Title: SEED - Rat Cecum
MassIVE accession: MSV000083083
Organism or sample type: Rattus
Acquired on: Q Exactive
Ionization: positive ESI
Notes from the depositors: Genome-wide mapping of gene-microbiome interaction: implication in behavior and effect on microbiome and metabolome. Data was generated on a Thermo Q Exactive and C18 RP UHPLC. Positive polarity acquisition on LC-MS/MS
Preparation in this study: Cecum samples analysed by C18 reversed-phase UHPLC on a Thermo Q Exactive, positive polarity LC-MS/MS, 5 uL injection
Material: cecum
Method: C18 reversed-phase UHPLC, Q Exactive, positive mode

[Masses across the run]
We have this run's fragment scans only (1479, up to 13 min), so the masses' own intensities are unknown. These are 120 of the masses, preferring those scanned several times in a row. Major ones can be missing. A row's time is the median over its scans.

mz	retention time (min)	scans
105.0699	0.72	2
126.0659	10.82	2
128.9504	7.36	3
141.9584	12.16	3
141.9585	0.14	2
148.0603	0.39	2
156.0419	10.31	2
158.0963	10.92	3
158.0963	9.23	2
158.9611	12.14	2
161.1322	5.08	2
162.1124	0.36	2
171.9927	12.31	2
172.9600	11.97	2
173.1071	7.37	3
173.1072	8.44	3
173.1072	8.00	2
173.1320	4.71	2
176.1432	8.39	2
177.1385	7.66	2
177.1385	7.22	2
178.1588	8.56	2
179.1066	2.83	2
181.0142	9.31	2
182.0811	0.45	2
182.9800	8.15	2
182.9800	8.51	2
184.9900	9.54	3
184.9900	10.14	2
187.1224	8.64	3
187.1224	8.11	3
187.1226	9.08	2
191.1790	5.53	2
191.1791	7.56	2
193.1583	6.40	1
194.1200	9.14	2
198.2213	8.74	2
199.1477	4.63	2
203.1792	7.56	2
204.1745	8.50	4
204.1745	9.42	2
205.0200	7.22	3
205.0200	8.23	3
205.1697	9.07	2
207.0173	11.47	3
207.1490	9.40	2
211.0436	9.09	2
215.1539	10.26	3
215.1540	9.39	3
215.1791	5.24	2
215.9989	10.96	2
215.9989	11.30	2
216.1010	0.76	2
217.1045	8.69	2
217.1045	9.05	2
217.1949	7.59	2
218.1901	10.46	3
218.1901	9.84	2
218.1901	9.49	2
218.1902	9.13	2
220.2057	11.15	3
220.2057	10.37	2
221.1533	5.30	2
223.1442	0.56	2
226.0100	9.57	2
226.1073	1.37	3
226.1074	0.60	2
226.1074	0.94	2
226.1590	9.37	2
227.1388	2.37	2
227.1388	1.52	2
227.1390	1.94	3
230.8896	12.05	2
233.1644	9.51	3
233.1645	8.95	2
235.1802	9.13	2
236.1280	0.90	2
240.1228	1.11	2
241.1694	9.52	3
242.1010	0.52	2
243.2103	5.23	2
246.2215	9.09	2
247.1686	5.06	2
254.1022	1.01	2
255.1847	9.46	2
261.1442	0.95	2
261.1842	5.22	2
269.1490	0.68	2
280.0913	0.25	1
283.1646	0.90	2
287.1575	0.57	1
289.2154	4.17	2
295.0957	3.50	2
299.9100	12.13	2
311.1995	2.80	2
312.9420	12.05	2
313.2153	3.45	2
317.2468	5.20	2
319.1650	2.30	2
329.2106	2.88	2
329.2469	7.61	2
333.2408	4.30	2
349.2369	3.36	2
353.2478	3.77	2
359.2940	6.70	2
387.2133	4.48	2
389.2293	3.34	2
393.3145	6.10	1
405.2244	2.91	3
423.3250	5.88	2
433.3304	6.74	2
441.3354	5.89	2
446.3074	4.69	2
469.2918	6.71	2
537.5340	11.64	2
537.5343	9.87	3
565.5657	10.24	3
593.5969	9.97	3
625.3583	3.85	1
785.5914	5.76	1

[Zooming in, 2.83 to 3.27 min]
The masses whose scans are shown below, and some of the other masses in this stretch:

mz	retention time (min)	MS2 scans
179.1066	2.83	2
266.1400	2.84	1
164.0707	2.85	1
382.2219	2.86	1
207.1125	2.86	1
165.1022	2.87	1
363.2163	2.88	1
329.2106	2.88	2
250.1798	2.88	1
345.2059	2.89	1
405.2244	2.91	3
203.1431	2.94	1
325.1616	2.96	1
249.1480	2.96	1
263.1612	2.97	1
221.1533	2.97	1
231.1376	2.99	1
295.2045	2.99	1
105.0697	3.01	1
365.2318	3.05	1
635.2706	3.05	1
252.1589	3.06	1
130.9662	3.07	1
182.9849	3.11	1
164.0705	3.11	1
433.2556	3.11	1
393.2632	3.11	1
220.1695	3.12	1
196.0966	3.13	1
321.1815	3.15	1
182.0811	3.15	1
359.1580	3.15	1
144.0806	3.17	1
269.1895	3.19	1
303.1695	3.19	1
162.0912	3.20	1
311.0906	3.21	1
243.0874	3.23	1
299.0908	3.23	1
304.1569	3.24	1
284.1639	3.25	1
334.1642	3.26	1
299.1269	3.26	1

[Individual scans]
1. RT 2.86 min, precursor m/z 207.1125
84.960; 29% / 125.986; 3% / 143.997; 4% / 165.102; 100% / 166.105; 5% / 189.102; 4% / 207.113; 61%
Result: Losses from the precursor: C2H2O to 165.102. Likely formula C11H14N2O2 ([M+H]+, ion C11H15N2O2+). (p = 0.72)

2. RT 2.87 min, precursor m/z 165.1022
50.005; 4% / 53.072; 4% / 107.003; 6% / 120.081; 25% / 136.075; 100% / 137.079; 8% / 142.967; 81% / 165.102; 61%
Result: Losses from the precursor: CH3NO to 120.081. Tentative composition C9H13N2O+. (p = 0.87).
Ranked candidates for C9H12N2O [M+H]+:
- NC(=O)C(N)Cc1ccccc1, p=0.21
- Kynuramine, NCCC(=O)c1ccccc1N, p=0.05
- other, p=0.74

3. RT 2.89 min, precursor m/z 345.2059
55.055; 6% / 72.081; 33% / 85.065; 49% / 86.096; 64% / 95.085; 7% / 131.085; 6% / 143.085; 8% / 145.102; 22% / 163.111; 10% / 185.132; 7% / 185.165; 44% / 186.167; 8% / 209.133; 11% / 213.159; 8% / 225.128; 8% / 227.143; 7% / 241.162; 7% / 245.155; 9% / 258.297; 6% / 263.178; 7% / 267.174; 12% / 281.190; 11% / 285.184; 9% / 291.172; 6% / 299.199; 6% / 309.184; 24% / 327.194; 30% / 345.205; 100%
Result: Losses from the precursor: C2H4O2 to 285.184, CH2O2 + H2O to 281.190. Small ions: 145.102 C11H13+, 143.085 C11H11+, 86.096 C5H12N+, 85.065 C5H9O+, 72.081 C4H10N+.

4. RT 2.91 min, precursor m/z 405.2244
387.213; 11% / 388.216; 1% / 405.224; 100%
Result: Losses from the precursor: H2O to 387.213. Likely formula C21H34O6 ([M+Na]+, ion C21H34NaO6+). (p = 0.98).
Ranked candidates for C21H34O6 [M+Na]+:
- Sarcostin, CC(O)C1(O)CCC2(O)C3(O)CC=C4CC(O)CCC4(C)C3CC(O)C12C, p=0.16
- CC(O)C1(O)CCC2(O)C3CC=C4CC(O)CCC4(C)C3C(O)C2(O)C1C, p=0.03
- other, p=0.81

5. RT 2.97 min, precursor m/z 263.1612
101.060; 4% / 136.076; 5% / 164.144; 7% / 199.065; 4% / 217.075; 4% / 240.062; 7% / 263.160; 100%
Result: Tentative composition C14H24NaO3+. May be an in-source fragment.

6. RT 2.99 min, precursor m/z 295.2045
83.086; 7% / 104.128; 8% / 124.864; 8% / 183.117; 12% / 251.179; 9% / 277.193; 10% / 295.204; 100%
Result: Losses from the precursor: H2O to 277.193. Tentative composition C21H27O+. May be an in-source fragment. (p = 0.55)

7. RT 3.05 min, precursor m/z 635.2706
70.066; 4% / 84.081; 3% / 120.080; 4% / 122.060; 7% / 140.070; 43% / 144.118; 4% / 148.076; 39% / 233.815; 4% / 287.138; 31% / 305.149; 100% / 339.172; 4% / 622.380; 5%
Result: Small ions: 140.070 C7H10NO2+, 122.060 C7H8NO+.

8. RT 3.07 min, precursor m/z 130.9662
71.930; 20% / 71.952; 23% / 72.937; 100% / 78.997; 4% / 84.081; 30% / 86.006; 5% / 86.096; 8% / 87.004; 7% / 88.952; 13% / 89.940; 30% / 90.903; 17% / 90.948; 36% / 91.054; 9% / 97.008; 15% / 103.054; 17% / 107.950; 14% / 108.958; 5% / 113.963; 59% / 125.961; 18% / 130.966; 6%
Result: Likely inorganic or metal-containing ion. (p = 0.80)

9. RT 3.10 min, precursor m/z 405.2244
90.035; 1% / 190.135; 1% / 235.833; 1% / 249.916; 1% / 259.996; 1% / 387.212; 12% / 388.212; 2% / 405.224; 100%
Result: Tentative composition C21H34NaO6+.

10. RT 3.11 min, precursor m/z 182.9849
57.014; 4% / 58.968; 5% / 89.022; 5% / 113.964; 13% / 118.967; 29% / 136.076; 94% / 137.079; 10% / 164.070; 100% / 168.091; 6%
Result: Likely inorganic or metal-containing ion. This scan alone may not settle the call. (p = 0.78)

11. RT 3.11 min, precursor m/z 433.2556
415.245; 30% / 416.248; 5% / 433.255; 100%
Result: Losses from the precursor: H2O to 415.245. Tentative composition C23H38NaO6+. (p = 0.84)

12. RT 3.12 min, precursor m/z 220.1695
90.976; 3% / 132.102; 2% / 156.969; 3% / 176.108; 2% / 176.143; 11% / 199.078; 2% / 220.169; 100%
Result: Likely formula C14H21NO ([M+H]+, ion C14H22NO+). This scan alone may not settle the call. (p = 0.76)

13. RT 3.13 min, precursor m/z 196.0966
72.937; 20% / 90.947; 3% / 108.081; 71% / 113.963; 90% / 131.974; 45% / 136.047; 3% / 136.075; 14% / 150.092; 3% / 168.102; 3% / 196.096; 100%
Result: Losses from the precursor: C2H4O2 to 136.075. Ion formula C10H14NO3+; adduct and structure open. This scan alone may not settle the call.

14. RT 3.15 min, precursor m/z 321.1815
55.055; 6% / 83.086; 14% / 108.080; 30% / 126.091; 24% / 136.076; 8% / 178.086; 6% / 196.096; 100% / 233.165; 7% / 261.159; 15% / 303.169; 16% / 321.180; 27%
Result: Tentative composition C17H25N2O4+. (p = 0.81)

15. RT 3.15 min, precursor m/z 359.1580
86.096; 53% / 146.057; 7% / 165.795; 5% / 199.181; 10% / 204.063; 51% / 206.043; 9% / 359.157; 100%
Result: Likely formula C17H24N2O5 ([M+Na]+, ion C17H24N2NaO5+). This scan alone may not settle the call. (p = 0.71)

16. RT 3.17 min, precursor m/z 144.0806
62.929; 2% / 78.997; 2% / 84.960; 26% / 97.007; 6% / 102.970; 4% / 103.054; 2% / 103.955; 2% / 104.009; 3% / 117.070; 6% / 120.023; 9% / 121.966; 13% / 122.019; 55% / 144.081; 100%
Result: Losses from the precursor: HCN to 117.070. Ion formula C10H10N+; adduct and structure open. Another ion of the same compound would help confirm this.

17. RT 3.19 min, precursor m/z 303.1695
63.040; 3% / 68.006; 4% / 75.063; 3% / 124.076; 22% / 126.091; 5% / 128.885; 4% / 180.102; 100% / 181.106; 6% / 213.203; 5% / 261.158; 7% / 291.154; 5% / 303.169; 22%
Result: Tentative composition C17H23N2O3+. (p = 0.53)

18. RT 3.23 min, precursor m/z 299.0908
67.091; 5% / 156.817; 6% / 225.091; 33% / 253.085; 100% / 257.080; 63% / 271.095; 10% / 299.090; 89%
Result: Ion formula C17H15O5+; adduct and structure open. (p = 1.00)

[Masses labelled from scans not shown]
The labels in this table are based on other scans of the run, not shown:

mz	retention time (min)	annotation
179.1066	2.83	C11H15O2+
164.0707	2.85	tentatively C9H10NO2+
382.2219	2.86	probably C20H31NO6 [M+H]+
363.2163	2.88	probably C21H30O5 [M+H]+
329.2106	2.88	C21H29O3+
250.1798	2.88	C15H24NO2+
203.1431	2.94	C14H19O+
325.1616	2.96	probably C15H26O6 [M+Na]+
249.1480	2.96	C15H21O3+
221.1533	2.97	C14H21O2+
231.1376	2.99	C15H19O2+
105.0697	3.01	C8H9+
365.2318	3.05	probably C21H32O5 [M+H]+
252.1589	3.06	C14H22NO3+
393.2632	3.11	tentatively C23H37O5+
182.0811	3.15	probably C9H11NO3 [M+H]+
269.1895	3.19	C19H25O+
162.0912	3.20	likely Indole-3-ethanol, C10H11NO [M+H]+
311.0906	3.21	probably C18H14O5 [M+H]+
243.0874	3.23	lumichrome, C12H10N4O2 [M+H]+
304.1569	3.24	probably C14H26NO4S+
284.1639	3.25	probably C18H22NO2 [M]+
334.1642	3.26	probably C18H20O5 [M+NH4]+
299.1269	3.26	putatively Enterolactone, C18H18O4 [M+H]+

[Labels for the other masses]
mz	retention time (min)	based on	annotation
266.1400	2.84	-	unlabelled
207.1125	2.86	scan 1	probably C11H14N2O2 [M+H]+
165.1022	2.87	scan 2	tentatively C9H13N2O+
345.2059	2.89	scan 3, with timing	probably [M+H-H2O]+ of the molecule that gives 363.2163 (C21H30O5)
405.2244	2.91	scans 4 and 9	probably C21H34O6 [M+Na]+
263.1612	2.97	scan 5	tentatively C14H24NaO3+
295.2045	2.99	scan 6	tentatively C21H27O+
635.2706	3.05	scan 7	unlabelled
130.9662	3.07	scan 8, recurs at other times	probably an inorganic or metal-containing ion (perhaps background, or a peak's tail)
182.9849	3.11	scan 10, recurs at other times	probably an inorganic or metal-containing ion (perhaps background, or a peak's tail)
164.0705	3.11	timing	probably [M+H-H2O]+ of the molecule that gives 182.0811 (C9H11NO3)
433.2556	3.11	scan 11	tentatively C23H38NaO6+
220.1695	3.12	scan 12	probably C14H21NO [M+H]+
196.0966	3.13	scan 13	probably C10H14NO3+
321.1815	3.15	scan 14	tentatively C17H25N2O4+
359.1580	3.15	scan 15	probably C17H24N2O5 [M+Na]+
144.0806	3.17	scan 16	probably C10H10N+
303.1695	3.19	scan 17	tentatively C17H23N2O3+
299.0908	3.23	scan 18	C17H15O5+

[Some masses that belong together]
- At 2.88 min, 2 masses probably come from one molecule, C21H30O5: 363.2163 [M+H]+ and 345.2059 [M+H-H2O]+.
- At 3.15 min, 2 masses probably come from one molecule, C9H11NO3: 182.0811 [M+H]+ and 164.0705 [M+H-H2O]+.